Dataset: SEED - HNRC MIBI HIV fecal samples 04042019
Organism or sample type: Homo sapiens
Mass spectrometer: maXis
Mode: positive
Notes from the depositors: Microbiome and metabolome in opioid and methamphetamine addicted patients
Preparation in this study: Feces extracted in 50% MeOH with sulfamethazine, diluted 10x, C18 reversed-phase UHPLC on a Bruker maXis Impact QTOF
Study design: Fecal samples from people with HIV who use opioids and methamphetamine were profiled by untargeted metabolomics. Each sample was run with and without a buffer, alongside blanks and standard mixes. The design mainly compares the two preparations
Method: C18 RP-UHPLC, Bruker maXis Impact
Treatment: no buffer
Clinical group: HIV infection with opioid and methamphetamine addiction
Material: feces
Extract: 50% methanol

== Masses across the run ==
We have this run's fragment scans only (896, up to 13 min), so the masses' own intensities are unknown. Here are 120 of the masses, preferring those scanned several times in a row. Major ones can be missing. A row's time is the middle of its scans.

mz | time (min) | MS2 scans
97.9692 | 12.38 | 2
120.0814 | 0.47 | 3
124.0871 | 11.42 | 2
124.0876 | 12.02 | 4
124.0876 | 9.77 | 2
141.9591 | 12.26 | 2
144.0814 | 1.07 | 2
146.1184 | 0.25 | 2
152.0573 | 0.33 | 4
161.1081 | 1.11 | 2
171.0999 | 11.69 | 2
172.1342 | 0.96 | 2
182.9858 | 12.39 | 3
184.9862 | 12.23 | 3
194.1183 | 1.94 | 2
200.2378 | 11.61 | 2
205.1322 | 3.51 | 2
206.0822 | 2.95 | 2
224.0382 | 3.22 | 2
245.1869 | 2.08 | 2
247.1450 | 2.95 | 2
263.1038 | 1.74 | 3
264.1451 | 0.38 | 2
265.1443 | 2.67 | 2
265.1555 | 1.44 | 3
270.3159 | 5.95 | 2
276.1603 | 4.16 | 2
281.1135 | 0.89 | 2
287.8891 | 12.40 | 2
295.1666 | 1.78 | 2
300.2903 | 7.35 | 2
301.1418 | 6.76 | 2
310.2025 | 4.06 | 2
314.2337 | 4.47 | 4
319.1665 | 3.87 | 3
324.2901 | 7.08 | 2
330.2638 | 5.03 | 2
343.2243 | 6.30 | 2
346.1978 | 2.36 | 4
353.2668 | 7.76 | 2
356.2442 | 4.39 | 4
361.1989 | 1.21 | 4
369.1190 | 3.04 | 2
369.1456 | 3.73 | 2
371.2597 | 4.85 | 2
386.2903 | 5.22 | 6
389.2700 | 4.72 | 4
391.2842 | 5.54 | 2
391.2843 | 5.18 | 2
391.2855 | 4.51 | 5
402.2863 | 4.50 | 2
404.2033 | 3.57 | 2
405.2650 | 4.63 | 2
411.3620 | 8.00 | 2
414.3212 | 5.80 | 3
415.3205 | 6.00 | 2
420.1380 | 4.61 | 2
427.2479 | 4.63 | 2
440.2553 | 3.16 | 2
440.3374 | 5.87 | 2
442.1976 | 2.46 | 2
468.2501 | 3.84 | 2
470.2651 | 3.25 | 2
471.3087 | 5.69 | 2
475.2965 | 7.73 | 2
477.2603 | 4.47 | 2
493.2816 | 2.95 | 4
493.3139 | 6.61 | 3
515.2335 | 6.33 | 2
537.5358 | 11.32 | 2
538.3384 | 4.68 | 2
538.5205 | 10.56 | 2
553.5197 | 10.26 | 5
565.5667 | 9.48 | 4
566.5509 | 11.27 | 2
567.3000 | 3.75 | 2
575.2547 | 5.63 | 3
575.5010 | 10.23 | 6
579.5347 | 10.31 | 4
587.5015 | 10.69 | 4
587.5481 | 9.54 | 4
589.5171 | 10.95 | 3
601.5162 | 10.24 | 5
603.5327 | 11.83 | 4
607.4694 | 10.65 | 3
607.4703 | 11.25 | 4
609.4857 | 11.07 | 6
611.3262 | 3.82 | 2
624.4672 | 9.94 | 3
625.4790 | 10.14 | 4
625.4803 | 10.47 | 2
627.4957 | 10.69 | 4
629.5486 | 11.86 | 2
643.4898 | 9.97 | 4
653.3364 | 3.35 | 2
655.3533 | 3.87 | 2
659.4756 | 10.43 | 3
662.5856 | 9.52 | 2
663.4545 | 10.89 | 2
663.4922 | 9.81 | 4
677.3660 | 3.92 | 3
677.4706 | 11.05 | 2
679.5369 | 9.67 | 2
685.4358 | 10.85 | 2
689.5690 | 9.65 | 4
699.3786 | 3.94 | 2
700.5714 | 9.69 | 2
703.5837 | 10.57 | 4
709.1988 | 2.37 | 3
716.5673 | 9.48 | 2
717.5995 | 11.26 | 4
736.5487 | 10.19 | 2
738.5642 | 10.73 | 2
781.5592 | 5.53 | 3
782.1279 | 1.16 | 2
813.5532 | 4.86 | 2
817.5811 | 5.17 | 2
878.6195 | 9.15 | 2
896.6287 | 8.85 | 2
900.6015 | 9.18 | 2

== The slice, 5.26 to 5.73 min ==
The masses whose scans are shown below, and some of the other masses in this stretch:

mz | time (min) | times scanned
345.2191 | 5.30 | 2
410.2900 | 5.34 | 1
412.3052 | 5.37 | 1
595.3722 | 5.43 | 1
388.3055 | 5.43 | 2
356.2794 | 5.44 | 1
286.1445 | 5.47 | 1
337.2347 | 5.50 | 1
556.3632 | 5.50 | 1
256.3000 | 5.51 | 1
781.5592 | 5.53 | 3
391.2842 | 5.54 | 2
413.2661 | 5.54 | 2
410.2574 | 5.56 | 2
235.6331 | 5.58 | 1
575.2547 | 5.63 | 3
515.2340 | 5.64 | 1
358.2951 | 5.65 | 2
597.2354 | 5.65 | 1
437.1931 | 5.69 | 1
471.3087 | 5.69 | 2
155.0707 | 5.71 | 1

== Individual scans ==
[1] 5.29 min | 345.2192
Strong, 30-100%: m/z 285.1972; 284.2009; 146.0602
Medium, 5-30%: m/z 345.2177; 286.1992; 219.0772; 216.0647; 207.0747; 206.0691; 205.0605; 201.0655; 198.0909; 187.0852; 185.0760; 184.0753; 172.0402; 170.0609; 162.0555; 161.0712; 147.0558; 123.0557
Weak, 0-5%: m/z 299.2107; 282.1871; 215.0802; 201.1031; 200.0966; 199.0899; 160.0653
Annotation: Ion C20H29N2O3+, likely [M+H]+ of C20H28N2O3; structure open.
Assigned peaks:
345.2177: precursor
285.1972: C18H25N2O+ loss of C2H4O2
284.2009: C19H26NO+ loss of CH3NO2
219.0772: C11H11N2O3+ loss of C9H18
216.0647: C12H10NO3+ loss of C8H19N
205.0605: C10H9N2O3+ loss of C10H20
201.1031: C12H13N2O+ loss of C8H16O2
201.0655: C11H9N2O2+ loss of C9H20O
198.0909: C13H12NO+ loss of C7H17NO2
184.0753: C12H10NO+ loss of C8H19NO2
172.0402: C10H6NO2+ loss of C10H23NO
170.0609: C11H8NO+ loss of C9H21NO2
162.0555: C9H8NO2+ loss of C11H21NO
161.0712: C9H9N2O+ loss of C11H20O2
147.0558: C8H7N2O+ loss of C12H22O2
146.0602: C9H8NO+ loss of C11H21NO2
123.0557: C6H7N2O+

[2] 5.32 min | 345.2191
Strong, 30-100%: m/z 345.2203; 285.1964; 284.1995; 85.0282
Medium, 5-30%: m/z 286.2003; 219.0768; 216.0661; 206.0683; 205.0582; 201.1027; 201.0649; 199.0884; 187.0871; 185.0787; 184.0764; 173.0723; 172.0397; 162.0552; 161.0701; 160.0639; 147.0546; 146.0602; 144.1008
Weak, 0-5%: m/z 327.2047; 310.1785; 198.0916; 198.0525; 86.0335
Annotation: Ion C20H29N2O3+, likely [M+H]+ of C20H28N2O3; structure open.
Assigned peaks:
345.2203: precursor
327.2047: C20H27N2O2+ loss of H2O
310.1785: C20H24NO2+ loss of H2O + NH3
285.1964: C18H25N2O+ loss of C2H4O2
284.1995: C19H26NO+ loss of CH3NO2
219.0768: C11H11N2O3+ loss of C9H18
216.0661: C12H10NO3+ loss of C8H19N
201.1027: C12H13N2O+ loss of C8H16O2
201.0649: C11H9N2O2+ loss of C9H20O
199.0884: C12H11N2O+ loss of C8H18O2
187.0871: C11H11N2O+ loss of C9H18O2
184.0764: C12H10NO+ loss of C8H19NO2
173.0723: C10H9N2O+ loss of C10H20O2
172.0397: C10H6NO2+ loss of C10H23NO
162.0552: C9H8NO2+ loss of C11H21NO
161.0701: C9H9N2O+ loss of C11H20O2
147.0546: C8H7N2O+ loss of C12H22O2
146.0602: C9H8NO+ loss of C11H21NO2
144.1008: C7H14NO2+
85.0282: C4H5O2+

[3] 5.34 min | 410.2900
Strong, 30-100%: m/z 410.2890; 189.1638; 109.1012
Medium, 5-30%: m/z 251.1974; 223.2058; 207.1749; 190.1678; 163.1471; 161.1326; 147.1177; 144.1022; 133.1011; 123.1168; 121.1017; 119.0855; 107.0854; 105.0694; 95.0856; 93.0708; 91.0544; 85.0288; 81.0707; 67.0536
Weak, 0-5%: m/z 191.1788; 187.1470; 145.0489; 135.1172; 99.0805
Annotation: Lipid: CAR 16:3;O (C23H39NO5, [M+H]+). The places of the oxygens and of any double bond are not determined.
Assigned peaks:
410.2890: precursor
223.2058: C15H27O+ loss of C8H13NO4
207.1749: C14H23O+
191.1788: C14H23+
189.1638: C14H21+
187.1470: C14H19+
163.1471: C12H19+
161.1326: C12H17+
147.1177: C11H15+
145.0489: C6H9O4+
144.1022: C7H14NO2+
135.1172: C10H15+
133.1011: C10H13+
123.1168: C9H15+
121.1017: C9H13+
119.0855: C9H11+
109.1012: C8H13+
107.0854: C8H11+
105.0694: C8H9+
99.0805: C6H11O+
95.0856: C7H11+
93.0708: C7H9+
91.0544: C7H7+
85.0288: C4H5O2+
81.0707: C6H9+
67.0536: C5H7+

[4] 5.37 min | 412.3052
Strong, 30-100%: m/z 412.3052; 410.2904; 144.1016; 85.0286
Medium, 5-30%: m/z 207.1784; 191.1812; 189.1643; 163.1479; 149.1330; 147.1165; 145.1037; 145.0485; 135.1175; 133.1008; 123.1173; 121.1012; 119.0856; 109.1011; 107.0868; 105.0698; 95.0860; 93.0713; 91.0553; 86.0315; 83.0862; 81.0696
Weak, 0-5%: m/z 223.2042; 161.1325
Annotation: [M+H]+ of CAR 16:2;O, C23H41NO5 (rule-based lipid annotation). The places of the oxygens and of any double bond are not determined.
Assigned peaks:
412.3052: precursor
223.2042: C15H27O+ loss of C8H15NO4
191.1812: C14H23+
189.1643: C14H21+
163.1479: C12H19+
161.1325: C12H17+
149.1330: C11H17+
147.1165: C11H15+
145.0485: C6H9O4+
144.1016: C7H14NO2+
135.1175: C10H15+
133.1008: C10H13+
123.1173: C9H15+
121.1012: C9H13+
119.0856: C9H11+
109.1011: C8H13+
107.0868: C8H11+
105.0698: C8H9+
95.0860: C7H11+
93.0713: C7H9+
91.0553: C7H7+
85.0286: C4H5O2+
83.0862: C6H11+
81.0696: C6H9+

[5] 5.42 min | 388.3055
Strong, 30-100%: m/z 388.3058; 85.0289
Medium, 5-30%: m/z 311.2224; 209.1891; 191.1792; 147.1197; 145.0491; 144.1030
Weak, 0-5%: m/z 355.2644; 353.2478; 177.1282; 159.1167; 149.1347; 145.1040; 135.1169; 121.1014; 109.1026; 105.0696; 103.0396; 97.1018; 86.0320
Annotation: Level 3: CAR 14:0;O | C21H41NO5 | [M+H]+.
Assigned peaks:
388.3058: precursor
311.2224: C18H31O4+
209.1891: C14H25O+ loss of C7H17NO4
191.1792: C14H23+
177.1282: C12H17O+
159.1167: C12H15+
145.0491: C6H9O4+
144.1030: C7H14NO2+
135.1169: C10H15+
103.0396: C4H7O3+
97.1018: C7H13+
85.0289: C4H5O2+

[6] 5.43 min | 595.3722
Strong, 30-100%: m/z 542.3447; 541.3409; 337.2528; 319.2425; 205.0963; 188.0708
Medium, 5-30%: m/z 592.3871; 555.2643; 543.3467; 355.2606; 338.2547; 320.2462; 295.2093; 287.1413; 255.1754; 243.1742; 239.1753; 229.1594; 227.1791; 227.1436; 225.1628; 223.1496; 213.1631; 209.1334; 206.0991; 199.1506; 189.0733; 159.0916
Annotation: C35H50N2O6, seen as [M+H]+. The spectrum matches Trp-CA, CC(CCC(=O)NC(Cc1c[nH]c2ccccc12)C(=O)O)C1CCC2C3C(O)CC4CC(O)CCC4(C)C3CC(O)C12C (MSI level 2).
Assigned peaks:
542.3447: C32H48NO6+ loss of C3H3N
541.3409: C35H45N2O3+ loss of 3 H2O
355.2606: C19H35N2O4+
295.2093: C21H27O+
255.1754: C18H23O+
243.1742: C17H23O+
229.1594: C16H21O+
227.1791: C17H23+
227.1436: C16H19O+
223.1496: C17H19+
213.1631: C16H21+
209.1334: C16H17+
205.0963: C11H13N2O2+ (piece *NC(Cc1c[nH]c2ccccc12)C(=O)O)
199.1506: C15H19+
188.0708: C11H10NO2+ (piece *C(Cc1c[nH]c2ccccc12)C(=O)O)
159.0916: C10H11N2+ tryptophan immonium

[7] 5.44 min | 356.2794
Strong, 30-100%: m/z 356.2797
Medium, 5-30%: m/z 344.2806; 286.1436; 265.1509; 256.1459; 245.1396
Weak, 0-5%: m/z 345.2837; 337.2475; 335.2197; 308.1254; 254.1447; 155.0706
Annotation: The ion is C20H38NO4+. This scan alone may not settle the call.

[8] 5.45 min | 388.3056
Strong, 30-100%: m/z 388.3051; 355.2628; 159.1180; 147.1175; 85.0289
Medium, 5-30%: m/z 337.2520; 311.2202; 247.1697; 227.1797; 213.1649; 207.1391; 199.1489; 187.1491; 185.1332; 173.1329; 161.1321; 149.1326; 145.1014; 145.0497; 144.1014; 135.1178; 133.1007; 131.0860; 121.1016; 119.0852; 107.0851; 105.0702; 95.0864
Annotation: Lipid: CAR 14:0;O (C21H41NO5, [M+H]+).
Assigned peaks:
388.3051: precursor
311.2202: C18H31O4+
213.1649: C16H21+
207.1391: C13H19O2+
199.1489: C15H19+
187.1491: C14H19+
185.1332: C14H17+
173.1329: C13H17+
161.1321: C12H17+
159.1180: C12H15+
149.1326: C11H17+
147.1175: C11H15+
145.1014: C11H13+
145.0497: C6H9O4+
144.1014: C7H14NO2+
135.1178: C10H15+
133.1007: C10H13+
131.0860: C10H11+
121.1016: C9H13+
119.0852: C9H11+
107.0851: C8H11+
105.0702: C8H9+
95.0864: C7H11+
85.0289: C4H5O2+

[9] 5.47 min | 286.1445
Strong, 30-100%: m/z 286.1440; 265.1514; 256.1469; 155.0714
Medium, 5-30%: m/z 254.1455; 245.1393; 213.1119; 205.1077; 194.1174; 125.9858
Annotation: The ion is C17H20NO3+. This scan alone may not settle the call.

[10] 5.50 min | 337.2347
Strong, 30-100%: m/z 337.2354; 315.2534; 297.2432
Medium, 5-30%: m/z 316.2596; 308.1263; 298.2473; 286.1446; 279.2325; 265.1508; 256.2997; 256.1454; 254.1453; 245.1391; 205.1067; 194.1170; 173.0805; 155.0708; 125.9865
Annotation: Best ion formula, uncertain: C20H33O4+. Possibly formed in the source.

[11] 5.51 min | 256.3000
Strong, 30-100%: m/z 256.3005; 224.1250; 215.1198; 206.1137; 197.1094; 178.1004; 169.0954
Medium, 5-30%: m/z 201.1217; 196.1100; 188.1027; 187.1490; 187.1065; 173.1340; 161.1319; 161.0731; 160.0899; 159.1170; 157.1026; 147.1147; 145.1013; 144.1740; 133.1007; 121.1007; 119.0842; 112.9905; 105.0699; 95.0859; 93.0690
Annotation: The ion is C17H38N+. This scan alone may not settle the call. Some main peaks are unassigned, so the spectrum may be mixed.

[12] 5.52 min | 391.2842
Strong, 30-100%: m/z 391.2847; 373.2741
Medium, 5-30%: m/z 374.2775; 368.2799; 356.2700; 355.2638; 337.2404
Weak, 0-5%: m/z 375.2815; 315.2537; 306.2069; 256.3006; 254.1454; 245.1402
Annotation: The ion is C24H39O4+. Possibly formed in the source.
Assigned peaks:
391.2847: precursor
373.2741: C24H37O3+ loss of H2O
355.2638: C24H35O2+ loss of 2 H2O
337.2404: C20H33O4+ loss of C4H6

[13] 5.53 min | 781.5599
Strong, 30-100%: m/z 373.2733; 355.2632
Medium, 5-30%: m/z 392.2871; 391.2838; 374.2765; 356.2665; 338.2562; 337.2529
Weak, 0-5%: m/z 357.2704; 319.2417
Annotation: The ion is C48H77O8+. Likely class: Steroids and steroid derivatives.
Assigned peaks:
391.2838: C24H39O4+
373.2733: C24H37O3+
355.2632: C24H35O2+
337.2529: C24H33O+

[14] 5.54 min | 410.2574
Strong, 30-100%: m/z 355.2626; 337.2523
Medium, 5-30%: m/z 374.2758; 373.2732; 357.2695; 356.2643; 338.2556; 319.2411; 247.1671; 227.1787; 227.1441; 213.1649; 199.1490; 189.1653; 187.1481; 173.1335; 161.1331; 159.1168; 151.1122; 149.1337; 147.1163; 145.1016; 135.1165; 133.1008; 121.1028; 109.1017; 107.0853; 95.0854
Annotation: Best ion formula, uncertain: C22H36NO6+. This spectrum alone may not be enough to confirm it. Some main peaks are unassigned, so the spectrum may be mixed.

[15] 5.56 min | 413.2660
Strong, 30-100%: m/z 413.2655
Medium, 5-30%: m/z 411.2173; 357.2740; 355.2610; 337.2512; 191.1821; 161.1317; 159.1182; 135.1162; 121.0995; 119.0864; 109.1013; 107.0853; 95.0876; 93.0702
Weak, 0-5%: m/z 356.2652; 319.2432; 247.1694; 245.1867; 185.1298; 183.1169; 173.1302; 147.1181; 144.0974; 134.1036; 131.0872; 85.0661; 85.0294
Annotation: Ion C24H38NaO4+, likely [M+Na]+ of C24H38O4; structure open.
Possible structures for C24H38O4 [M+Na]+ (probability):
3a,7k-chenodeoxy-cholic-acid, CC(CCC(=O)O)C1CCC2C3C(=O)CC4CC(O)CCC4(C)C3CCC12C (0.23)
12-Ketolithocholic acid, CC(CCC(=O)O)C1CCC2C3CCC4CC(O)CCC4(C)C3CC(=O)C12C (0.08)
Apocholic acid, CC(CCC(=O)O)C1CCC2=C3CCC4CC(O)CCC4(C)C3CC(O)C21C (0.03)
none of these (0.66)
Assigned peaks:
413.2655: precursor
245.1867: C15H26NaO+ loss of C9H12O3
191.1821: C14H23+
159.1182: C12H15+
147.1181: C11H15+
131.0872: C10H11+
119.0864: C9H11+
109.1013: C8H13+
95.0876: C7H11+
93.0702: C7H9+
85.0661: C5H9O+
85.0294: C4H5O2+

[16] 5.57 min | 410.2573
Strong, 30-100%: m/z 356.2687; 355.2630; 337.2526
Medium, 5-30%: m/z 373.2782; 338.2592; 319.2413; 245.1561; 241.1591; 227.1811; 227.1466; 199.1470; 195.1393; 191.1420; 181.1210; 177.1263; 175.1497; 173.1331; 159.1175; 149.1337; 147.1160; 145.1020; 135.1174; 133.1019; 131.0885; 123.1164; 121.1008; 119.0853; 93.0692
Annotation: By mass alone: 149.1337 C11H17+, 145.1020 C11H13+. No formula scored well. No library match.

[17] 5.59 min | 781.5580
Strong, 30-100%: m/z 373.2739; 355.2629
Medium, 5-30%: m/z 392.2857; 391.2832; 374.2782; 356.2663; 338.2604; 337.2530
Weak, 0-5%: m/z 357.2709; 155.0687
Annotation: Elutes with scan 15, and together they fit one molecule, C24H38O4, as [M+Na]+ there and [2M+H]+ here. The ion is then C48H77O8+.
Assigned peaks:
391.2832: C24H39O4+
373.2739: C24H37O3+
355.2629: C24H35O2+
337.2530: C24H33O+

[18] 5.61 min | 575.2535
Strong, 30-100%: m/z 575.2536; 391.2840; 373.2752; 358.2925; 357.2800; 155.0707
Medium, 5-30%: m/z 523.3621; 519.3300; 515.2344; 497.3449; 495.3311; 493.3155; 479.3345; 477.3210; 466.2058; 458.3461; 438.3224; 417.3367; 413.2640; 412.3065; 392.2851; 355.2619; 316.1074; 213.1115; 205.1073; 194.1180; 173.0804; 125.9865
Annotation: The ion is C33H36FN2O6+. This scan alone may not settle the call. Some main peaks are unassigned, so the spectrum may be mixed.

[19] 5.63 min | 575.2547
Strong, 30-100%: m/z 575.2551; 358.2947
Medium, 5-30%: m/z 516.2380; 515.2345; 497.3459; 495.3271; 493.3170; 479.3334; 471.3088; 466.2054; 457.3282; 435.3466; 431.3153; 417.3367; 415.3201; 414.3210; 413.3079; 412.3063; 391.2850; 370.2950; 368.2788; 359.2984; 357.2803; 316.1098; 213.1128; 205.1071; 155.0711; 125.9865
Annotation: The ion is C33H36FN2O6+. This scan alone may not settle the call. Some main peaks are unassigned, so the spectrum may be mixed.

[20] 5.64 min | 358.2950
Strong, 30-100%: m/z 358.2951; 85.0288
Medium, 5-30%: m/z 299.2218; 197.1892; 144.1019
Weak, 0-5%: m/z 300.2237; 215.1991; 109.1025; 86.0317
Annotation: [M+H]+ of CAR 13:0, C20H39NO4 (rule-based lipid annotation).
Assigned peaks:
358.2951: precursor
299.2218: C17H31O4+ loss of C3H9N
197.1892: C13H25O+ loss of C7H15NO3
144.1019: C7H14NO2+
85.0288: C4H5O2+

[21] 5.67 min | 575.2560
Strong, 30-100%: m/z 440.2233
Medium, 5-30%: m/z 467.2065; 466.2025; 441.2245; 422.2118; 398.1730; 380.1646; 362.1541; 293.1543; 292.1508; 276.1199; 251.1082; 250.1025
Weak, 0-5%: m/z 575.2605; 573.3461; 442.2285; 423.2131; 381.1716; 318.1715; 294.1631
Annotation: Tentatively ortho-Hydroxyatorvastatin, CC(C)c1c(C(=O)Nc2ccccc2O)c(-c2ccccc2)c(-c2ccc(F)cc2)n1CCC(O)CC(O)CC(=O)O (C33H35FN2O6, [M+H]+). Likely class: Pyrroles.
Possible structures for C33H35FN2O6 [M+H]+ (probability):
ortho-Hydroxyatorvastatin, CC(C)c1c(C(=O)Nc2ccccc2O)c(-c2ccccc2)c(-c2ccc(F)cc2)n1CCC(O)CC(O)CC(=O)O (0.57)
para-Hydroxyatorvastatin, CC(C)c1c(C(=O)Nc2ccc(O)cc2)c(-c2ccccc2)c(-c2ccc(F)cc2)n1CCC(O)CC(O)CC(=O)O (0.33)
CC(C)c1c(C(=O)Nc2cccc(O)c2)c(-c2ccccc2)c(-c2ccc(F)cc2)n1CCC(O)CC(O)CC(=O)O (0.06)
none of these (0.04)
Assigned peaks:
575.2605: precursor
292.1508: C20H19FN+
276.1199: C19H15FN+
250.1025: C17H13FN+

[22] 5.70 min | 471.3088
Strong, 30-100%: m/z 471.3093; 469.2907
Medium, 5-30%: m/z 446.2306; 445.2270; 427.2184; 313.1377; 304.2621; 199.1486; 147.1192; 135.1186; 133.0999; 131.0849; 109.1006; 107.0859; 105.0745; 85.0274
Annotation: The ion is C27H44NaO5+. Another ion of the same compound would help confirm this.

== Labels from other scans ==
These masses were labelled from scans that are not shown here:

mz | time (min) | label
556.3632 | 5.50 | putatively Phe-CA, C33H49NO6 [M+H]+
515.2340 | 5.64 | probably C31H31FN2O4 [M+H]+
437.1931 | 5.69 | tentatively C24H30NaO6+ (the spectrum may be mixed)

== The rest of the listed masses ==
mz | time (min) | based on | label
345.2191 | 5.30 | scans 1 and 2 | probably C20H28N2O3 [M+H]+
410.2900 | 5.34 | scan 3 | CAR 16:3;O, C23H39NO5 [M+H]+
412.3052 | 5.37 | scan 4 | CAR 16:2;O, C23H41NO5 [M+H]+
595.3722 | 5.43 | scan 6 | putatively Trp-CA, C35H50N2O6 [M+H]+
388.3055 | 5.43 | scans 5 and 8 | CAR 14:0;O, C21H41NO5 [M+H]+
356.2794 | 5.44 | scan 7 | probably C20H38NO4+
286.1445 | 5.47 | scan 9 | probably C17H20NO3+
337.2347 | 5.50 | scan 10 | tentatively C20H33O4+
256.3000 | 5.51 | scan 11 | probably C17H38N+ (the spectrum may be mixed)
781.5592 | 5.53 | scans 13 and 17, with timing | probably [2M+H]+ of the molecule that gives 413.2661 (C24H38O4)
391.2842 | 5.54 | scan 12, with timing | probably [M+H]+ of the molecule that gives 413.2661 (C24H38O4)
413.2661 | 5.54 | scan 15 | probably C24H38O4 [M+Na]+
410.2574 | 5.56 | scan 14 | tentatively C22H36NO6+ (the spectrum may be mixed)
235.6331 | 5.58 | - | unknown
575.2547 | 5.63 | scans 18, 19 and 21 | tentatively ortho-Hydroxyatorvastatin, C33H35FN2O6 [M+H]+
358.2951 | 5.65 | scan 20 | CAR 13:0, C20H39NO4 [M+H]+
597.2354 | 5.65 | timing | probably [M+Na]+ of the molecule that gives 575.2547 (tentatively ortho-Hydroxyatorvastatin)
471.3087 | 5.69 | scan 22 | probably C27H44NaO5+
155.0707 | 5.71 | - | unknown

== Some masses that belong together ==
- At 5.54 min, 3 masses probably come from one molecule, C24H38O4: 413.2661 [M+Na]+, 391.2842 [M+H]+ and 781.5592 [2M+H]+.
- At 5.63 min, 2 masses probably come from one molecule, tentatively ortho-Hydroxyatorvastatin (C33H35FN2O6): 575.2547 [M+H]+ and 597.2354 [M+Na]+.